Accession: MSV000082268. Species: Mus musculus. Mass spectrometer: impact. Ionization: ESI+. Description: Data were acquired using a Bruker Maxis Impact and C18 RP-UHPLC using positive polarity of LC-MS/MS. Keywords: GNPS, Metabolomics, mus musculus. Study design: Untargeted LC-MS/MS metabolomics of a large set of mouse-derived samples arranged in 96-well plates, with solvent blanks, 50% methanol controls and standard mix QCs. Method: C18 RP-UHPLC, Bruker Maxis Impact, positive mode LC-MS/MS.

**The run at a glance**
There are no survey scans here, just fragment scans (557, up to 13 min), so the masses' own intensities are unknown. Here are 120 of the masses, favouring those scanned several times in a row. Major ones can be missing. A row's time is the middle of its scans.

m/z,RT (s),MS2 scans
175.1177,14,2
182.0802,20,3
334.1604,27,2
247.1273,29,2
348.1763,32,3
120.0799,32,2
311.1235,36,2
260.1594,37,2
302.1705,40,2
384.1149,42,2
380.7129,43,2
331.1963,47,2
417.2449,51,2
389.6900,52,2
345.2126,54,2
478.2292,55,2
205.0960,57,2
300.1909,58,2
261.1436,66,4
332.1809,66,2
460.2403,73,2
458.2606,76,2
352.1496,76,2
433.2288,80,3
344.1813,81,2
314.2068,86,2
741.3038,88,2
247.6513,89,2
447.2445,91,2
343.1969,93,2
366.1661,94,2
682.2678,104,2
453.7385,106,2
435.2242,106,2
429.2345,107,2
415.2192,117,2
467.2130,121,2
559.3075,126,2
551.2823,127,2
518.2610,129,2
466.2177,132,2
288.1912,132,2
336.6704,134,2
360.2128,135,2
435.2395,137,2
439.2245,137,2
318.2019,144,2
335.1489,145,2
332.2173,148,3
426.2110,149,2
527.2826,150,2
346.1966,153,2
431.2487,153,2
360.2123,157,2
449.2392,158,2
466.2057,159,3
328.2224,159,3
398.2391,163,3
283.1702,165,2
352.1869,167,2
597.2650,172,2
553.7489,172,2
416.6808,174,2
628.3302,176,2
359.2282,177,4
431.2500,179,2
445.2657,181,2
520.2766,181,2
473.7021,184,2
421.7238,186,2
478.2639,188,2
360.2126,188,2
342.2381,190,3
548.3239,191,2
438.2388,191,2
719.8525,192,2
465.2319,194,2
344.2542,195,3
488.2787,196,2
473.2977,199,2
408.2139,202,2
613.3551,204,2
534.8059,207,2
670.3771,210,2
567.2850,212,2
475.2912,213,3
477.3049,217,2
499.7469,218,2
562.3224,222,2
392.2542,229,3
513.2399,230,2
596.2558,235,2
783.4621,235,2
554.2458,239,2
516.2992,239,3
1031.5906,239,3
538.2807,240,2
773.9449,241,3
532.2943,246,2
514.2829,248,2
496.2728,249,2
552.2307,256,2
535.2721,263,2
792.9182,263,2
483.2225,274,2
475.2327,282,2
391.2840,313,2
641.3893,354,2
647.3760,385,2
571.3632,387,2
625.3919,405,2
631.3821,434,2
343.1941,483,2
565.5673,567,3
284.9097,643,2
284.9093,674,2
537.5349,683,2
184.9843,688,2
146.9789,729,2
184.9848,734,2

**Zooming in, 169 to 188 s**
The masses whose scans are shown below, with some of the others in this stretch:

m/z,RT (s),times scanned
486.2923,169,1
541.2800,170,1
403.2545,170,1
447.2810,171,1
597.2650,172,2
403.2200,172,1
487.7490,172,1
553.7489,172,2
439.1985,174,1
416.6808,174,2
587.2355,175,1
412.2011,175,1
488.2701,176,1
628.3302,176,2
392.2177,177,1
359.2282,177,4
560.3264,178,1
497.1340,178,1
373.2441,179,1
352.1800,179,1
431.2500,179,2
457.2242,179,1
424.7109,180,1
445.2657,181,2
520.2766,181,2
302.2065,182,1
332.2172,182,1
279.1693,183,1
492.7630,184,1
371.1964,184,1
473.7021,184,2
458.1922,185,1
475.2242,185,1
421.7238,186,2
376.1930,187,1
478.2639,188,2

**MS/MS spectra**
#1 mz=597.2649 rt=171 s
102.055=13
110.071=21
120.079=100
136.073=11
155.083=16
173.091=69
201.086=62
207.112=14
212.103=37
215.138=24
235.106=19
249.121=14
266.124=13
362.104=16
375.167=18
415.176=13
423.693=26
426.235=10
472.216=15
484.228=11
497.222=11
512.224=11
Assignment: Fragments with one fitting formula: 173.091 C7H13N2O3+. Tentative formulas, best first: C28H41N2O12+ 0.11.

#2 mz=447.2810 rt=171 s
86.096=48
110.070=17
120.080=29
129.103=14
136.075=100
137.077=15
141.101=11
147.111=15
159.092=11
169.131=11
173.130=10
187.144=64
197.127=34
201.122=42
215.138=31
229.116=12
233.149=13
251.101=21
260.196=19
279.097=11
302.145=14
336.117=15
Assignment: Likely formula C20H38N4O7 ([M+H]+, ion C20H39N4O7+). (p = 0.90).
Peak formulas, by exact mass: 302.145 C13H22N2O6+•; 233.149 C10H21N2O4+; 229.116 C10H17N2O4+; 215.138 C10H19N2O3+; 201.122 C9H17N2O3+; 197.127 C10H17N2O2+; 147.111 C6H15N2O2+; 141.101 C7H13N2O+; 136.075 C8H10NO+; 110.070 C5H8N3+; 86.096 C5H12N+

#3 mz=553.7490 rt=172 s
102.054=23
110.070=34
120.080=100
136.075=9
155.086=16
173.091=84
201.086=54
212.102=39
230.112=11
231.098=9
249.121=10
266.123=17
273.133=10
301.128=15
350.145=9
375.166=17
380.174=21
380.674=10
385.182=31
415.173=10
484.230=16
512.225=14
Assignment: Fragments with one fitting formula: 173.091 C7H13N2O3+, 136.075 C8H10NO+, 110.070 C5H8N3+, 102.054 C4H8NO2+.

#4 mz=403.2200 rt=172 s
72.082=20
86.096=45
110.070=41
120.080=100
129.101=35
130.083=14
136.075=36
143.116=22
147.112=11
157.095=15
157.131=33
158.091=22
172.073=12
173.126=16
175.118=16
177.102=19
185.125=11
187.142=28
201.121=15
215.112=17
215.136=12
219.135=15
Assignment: Fragments with one fitting formula: 158.091 C6H12N3O2+, 147.112 C6H15N2O2+, 110.070 C5H8N3+, 86.096 C5H12N+.

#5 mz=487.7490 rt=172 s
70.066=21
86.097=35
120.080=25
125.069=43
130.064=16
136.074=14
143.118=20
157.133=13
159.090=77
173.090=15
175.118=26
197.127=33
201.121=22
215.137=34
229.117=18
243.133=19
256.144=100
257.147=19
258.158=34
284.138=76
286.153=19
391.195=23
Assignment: Fragments with one fitting formula: 173.090 C7H13N2O3+, 159.090 C10H11N2+, 157.133 C8H17N2O+, 143.118 C7H15N2O+, 130.064 C9H8N+, 86.097 C5H12N+.

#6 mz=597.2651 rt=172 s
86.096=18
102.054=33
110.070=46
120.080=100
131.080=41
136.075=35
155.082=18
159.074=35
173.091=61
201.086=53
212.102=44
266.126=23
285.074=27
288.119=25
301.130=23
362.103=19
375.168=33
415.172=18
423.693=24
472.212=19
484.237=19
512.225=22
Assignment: Fragments with one fitting formula: 159.074 C6H11N2O3+, 131.080 C5H11N2O2+, 102.054 C4H8NO2+, 86.096 C5H12N+.

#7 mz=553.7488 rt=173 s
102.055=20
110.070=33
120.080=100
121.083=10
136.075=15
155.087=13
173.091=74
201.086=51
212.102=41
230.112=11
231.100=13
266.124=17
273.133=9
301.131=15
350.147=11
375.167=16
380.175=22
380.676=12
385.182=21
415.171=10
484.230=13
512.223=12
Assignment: Fragments with one fitting formula: 173.091 C7H13N2O3+, 136.075 C8H10NO+, 110.070 C5H8N3+, 102.055 C4H8NO2+.

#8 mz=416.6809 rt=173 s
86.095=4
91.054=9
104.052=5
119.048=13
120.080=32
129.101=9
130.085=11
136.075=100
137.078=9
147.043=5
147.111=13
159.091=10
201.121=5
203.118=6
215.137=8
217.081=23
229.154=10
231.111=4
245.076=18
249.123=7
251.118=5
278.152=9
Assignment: Fragments with one fitting formula: 159.091 C10H11N2+, 147.111 C6H15N2O2+, 91.054 C7H7+.

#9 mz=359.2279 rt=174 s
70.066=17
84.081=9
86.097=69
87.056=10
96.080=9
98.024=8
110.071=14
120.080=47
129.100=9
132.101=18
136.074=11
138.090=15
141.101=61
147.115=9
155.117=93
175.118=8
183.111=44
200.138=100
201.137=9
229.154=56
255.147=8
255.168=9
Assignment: Tentatively Asn-Ile-Leu, CCC(C)C(NC(=O)C(N)CC(N)=O)C(=O)NC(CC(C)C)C(=O)O or a related isomer (C16H30N4O5, [M+H]+). (p = 0.52). Class: Polypeptides.
Peak formulas, by exact mass: 255.168 C13H23N2O3+; 229.154 C11H21N2O3+; 201.137 C13H17N2+; 200.138 C9H18N3O2+; 183.111 C9H15N2O2+; 175.118 C6H15N4O2+; 155.117 C8H15N2O+; 141.101 C7H13N2O+; 138.090 C8H12NO+; 136.074 C8H10NO+; 132.101 C6H14NO2+; 110.071 C5H8N3+; 96.080 C6H10N+; 86.097 C5H12N+; 84.081 C5H10N+

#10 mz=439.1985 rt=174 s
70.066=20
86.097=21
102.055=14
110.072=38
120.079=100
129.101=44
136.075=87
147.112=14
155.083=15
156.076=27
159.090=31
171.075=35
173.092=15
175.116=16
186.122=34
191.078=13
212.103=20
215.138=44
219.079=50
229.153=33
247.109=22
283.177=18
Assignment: Fragments with one fitting formula: 171.075 C7H11N2O3+, 147.112 C6H15N2O2+, 136.075 C8H10NO+, 129.101 C6H13N2O+, 102.055 C4H8NO2+.

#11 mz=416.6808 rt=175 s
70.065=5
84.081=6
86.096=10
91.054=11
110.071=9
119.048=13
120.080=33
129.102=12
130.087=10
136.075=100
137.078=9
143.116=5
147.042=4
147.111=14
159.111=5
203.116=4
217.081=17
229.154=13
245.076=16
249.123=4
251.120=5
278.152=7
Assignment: Fragments with one fitting formula: 129.102 C6H13N2O+, 91.054 C7H7+, 86.096 C5H12N+.

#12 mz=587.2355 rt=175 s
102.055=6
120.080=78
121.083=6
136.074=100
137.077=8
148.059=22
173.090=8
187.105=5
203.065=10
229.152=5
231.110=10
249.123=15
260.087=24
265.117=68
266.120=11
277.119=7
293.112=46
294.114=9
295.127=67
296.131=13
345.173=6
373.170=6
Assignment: Likely formula C28H34N4O10 ([M+H]+, ion C28H35N4O10+). (p = 0.99). Class: Polypeptides.
Peak formulas, by exact mass: 373.170 C15H25N4O7+; 295.127 C14H19N2O5+; 293.112 C14H17N2O5+; 265.117 C13H17N2O4+; 249.123 C13H17N2O3+; 231.110 C13H15N2O2+; 229.152 C11H21N2O3+; 203.065 C7H11N2O5+; 173.090 C7H13N2O3+; 148.059 C5H10NO4+; 136.074 C8H10NO+; 102.055 C4H8NO2+
Candidates for C28H34N4O10 [M+H]+, with the chance of each: 21% NC(Cc1ccc(O)cc1)C(=O)NC(CCC(=O)O)C(=O)NC(Cc1ccccc1)C(=O)NC(CCC(=O)O)C(=O)O (in silico); 79% other

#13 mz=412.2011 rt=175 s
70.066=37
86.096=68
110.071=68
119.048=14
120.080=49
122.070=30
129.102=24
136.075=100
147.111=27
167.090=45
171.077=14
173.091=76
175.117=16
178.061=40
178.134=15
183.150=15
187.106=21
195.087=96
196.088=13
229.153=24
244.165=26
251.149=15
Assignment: Fragments with one fitting formula: 173.091 C7H13N2O3+, 147.111 C6H15N2O2+, 122.070 C6H8N3+, 86.096 C5H12N+.

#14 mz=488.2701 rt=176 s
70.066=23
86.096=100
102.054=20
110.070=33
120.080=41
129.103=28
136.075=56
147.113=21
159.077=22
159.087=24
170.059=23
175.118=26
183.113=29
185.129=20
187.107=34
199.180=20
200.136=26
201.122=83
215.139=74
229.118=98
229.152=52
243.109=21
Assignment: Likely formula C21H37N5O8 ([M+H]+, ion C21H38N5O8+). This scan alone may not settle the call. (p = 0.82).
Peak formulas, by exact mass: 229.118 C10H17N2O4+; 201.122 C9H17N2O3+; 199.180 C11H23N2O+; 187.107 C8H15N2O3+; 175.118 C6H15N4O2+; 170.059 C11H8NO+; 159.087 C5H11N4O2+; 159.077 C9H9N3+•; 147.113 C6H15N2O2+; 136.075 C8H10NO+; 110.070 C5H8N3+; 102.054 C4H8NO2+; 86.096 C5H12N+

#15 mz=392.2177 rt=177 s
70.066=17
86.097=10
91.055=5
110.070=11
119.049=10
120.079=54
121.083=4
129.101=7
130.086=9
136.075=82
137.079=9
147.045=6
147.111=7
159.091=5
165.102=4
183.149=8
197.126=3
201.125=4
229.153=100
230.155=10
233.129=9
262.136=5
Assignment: Tentatively Tyr-Pro-Ile, CCC(C)C(NC(=O)C1CCCN1C(=O)C(N)Cc1ccc(O)cc1)C(=O)O or a related isomer (C20H29N3O5, [M+H]+). (p = 0.52).
Peak formulas, by exact mass: 229.153 C11H21N2O3+; 183.149 C10H19N2O+; 159.091 C10H11N2+; 147.111 C6H15N2O2+; 136.075 C8H10NO+; 130.086 C6H12NO2+; 129.101 C6H13N2O+; 119.049 C8H7O+; 110.070 C5H8N3+; 91.055 C7H7+; 86.097 C5H12N+
Candidates for C20H29N3O5 [M+H]+, with the chance of each: 10% Tyr-Pro-Ile, CCC(C)C(NC(=O)C1CCCN1C(=O)C(N)Cc1ccc(O)cc1)C(=O)O; 90% other

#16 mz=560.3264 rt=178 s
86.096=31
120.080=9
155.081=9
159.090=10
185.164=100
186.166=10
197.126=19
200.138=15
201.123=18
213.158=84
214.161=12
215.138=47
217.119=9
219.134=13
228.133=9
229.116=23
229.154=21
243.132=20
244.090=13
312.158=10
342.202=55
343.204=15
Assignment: Tentatively CCC(C)C(NC(=O)C(NC(=O)C(CC(C)C)NC(=O)C(N)CCC(=O)O)C(C)C)C(=O)NC(CO)C(=O)O or a related isomer (C25H45N5O9, [M+H]+). (p = 0.52).
Peak formulas, by exact mass: 244.090 C9H14N3O5+; 243.132 C11H19N2O4+; 229.154 C11H21N2O3+; 229.116 C10H17N2O4+; 228.133 C10H18N3O3+; 219.134 C12H17N3O+•; 215.138 C10H19N2O3+; 213.158 C11H21N2O2+; 200.138 C9H18N3O2+; 197.126 C10H17N2O2+; 185.164 C10H21N2O+; 159.090 C10H11N2+; 155.081 C7H11N2O2+; 86.096 C5H12N+

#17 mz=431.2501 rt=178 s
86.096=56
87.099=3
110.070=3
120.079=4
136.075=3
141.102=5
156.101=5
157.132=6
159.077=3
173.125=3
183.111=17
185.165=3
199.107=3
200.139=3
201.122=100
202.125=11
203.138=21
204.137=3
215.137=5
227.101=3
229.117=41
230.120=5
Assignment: Likely formula C19H34N4O7 ([M+H]+, ion C19H35N4O7+). (p = 0.87).
Peak formulas, by exact mass: 229.117 C10H17N2O4+; 215.137 C10H19N2O3+; 203.138 C9H19N2O3+; 201.122 C9H17N2O3+; 183.111 C9H15N2O2+; 157.132 C8H17N2O+; 156.101 C8H14NO2+; 141.102 C7H13N2O+; 86.096 C5H12N+

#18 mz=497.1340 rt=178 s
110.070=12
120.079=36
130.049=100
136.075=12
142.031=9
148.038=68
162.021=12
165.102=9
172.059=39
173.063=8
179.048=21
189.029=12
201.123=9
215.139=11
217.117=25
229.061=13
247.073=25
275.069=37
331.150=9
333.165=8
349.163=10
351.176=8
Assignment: Best ion formula, uncertain: C20H25N4O9S+. (p = 0.65).
Peak formulas, by exact mass: 217.117 C9H17N2O4+; 215.139 C13H17N3+•; 201.123 C9H17N2O3+; 172.059 C7H10NO4+; 165.102 C9H13N2O+; 162.021 C5H8NO3S+; 148.038 C8H6NO2+; 142.031 C6H8NOS+; 136.075 C8H10NO+; 130.049 C5H8NO3+; 110.070 C5H8N3+

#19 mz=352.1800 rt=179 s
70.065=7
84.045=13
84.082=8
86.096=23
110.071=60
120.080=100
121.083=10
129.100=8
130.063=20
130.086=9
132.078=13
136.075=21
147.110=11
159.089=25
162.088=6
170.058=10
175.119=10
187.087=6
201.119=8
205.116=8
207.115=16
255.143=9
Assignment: Fragments with one fitting formula: 136.075 C8H10NO+, 130.086 C6H12NO2+, 86.096 C5H12N+, 84.045 C4H6NO+, 70.065 C4H8N+.

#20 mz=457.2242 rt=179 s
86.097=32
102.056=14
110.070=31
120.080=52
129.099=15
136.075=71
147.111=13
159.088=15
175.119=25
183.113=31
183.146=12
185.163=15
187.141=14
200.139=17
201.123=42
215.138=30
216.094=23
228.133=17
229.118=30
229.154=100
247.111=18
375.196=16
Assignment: Fragments with one fitting formula: 147.111 C6H15N2O2+, 110.070 C5H8N3+.

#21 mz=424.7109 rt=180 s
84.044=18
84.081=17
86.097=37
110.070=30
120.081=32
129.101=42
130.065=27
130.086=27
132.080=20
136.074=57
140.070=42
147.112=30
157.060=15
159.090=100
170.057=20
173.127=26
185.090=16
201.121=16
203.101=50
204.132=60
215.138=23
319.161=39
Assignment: Fragments with one fitting formula: 159.090 C10H11N2+, 140.070 C7H10NO2+, 132.080 C9H10N+, 130.086 C6H12NO2+, 130.065 C9H8N+, 110.070 C5H8N3+, 84.081 C5H10N+, 84.044 C4H6NO+.

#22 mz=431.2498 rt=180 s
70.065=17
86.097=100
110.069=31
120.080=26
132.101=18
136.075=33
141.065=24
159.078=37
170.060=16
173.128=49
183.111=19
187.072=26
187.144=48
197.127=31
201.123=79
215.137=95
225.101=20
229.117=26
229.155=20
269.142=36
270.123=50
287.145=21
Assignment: Likely formula C19H34N4O7 ([M+H]+, ion C19H35N4O7+). This scan alone may not settle the call. (p = 0.81).
Peak formulas, by exact mass: 287.145 C12H21N3O5+•; 270.123 C17H18O3+•; 269.142 C8H21N4O6+; 229.155 C14H19N3+•; 229.117 C10H17N2O4+; 225.101 C14H13N2O+; 215.137 C10H19N2O3+; 201.123 C9H17N2O3+; 197.127 C10H17N2O2+; 187.144 C9H19N2O2+; 187.072 C10H9N3O+•; 183.111 C9H15N2O2+; 173.128 C8H17N2O2+; 170.060 C11H8NO+; 159.078 C9H9N3+•; 141.065 C6H9N2O2+; 136.075 C8H10NO+; 132.101 C6H14NO2+; 86.097 C5H12N+; 70.065 C4H8N+

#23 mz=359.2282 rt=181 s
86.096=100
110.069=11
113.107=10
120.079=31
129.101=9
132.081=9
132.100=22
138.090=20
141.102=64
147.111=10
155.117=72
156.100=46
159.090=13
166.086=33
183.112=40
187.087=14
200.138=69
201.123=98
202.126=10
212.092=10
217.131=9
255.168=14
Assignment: Tentatively Asn-Ile-Leu, CCC(C)C(NC(=O)C(N)CC(N)=O)C(=O)NC(CC(C)C)C(=O)O or a related isomer (C16H30N4O5, [M+H]+). (p = 0.52).
Peak formulas, by exact mass: 255.168 C13H23N2O3+; 201.123 C9H17N2O3+; 200.138 C9H18N3O2+; 183.112 C9H15N2O2+; 166.086 C9H12NO2+; 159.090 C10H11N2+; 156.100 C8H14NO2+; 155.117 C8H15N2O+; 141.102 C7H13N2O+; 138.090 C8H12NO+; 132.100 C6H14NO2+; 132.081 C9H10N+; 129.101 C6H13N2O+; 113.107 C6H13N2+; 86.096 C5H12N+

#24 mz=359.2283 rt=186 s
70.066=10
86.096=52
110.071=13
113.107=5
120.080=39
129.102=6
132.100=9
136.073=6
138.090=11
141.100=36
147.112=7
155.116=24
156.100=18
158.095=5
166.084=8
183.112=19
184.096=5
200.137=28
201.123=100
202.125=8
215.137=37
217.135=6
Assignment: Tentatively Asn-Ile-Leu, CCC(C)C(NC(=O)C(N)CC(N)=O)C(=O)NC(CC(C)C)C(=O)O or a related isomer (C16H30N4O5, [M+H]+). (p = 0.51).
Peak formulas, by exact mass: 215.137 C10H19N2O3+; 201.123 C9H17N2O3+; 200.137 C9H18N3O2+; 184.096 C9H14NO3+; 183.112 C9H15N2O2+; 166.084 C9H12NO2+; 158.095 C11H12N+; 156.100 C8H14NO2+; 155.116 C8H15N2O+; 147.112 C6H15N2O2+; 138.090 C8H12NO+; 129.102 C6H13N2O+; 113.107 C6H13N2+; 110.071 C5H8N3+; 86.096 C5H12N+

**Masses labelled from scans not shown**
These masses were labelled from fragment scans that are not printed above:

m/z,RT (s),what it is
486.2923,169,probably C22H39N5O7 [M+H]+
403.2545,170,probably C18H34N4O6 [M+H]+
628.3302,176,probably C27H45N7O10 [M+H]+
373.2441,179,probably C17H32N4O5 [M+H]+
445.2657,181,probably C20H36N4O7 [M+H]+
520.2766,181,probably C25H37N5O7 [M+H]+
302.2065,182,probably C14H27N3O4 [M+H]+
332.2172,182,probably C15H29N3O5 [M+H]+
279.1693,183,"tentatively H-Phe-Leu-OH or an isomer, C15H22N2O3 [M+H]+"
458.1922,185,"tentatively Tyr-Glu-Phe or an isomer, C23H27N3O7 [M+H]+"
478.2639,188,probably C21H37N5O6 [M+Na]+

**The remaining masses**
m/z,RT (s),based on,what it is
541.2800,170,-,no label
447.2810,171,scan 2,probably C20H38N4O7 [M+H]+
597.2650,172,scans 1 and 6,no label
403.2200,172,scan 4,no label
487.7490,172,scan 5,no label
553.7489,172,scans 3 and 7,no label
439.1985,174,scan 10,no label
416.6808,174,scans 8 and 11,no label
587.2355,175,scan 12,probably C28H34N4O10 [M+H]+
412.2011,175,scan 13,no label
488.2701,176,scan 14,probably C21H37N5O8 [M+H]+
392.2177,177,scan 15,"tentatively Tyr-Pro-Ile or an isomer, C20H29N3O5 [M+H]+"
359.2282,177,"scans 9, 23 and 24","tentatively Asn-Ile-Leu or an isomer, C16H30N4O5 [M+H]+"
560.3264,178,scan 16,"tentatively CCC(C)C(NC(=O)C(NC(=O)C(CC(C)C)NC(=O)C(N)CCC(=O)O)C(C)C)C(=O)NC(CO)C(=O)O or an isomer, C25H45N5O9 [M+H]+"
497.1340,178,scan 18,tentatively C20H25N4O9S+
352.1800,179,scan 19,no label
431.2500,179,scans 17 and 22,probably C19H34N4O7 [M+H]+
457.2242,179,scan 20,no label
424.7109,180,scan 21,no label
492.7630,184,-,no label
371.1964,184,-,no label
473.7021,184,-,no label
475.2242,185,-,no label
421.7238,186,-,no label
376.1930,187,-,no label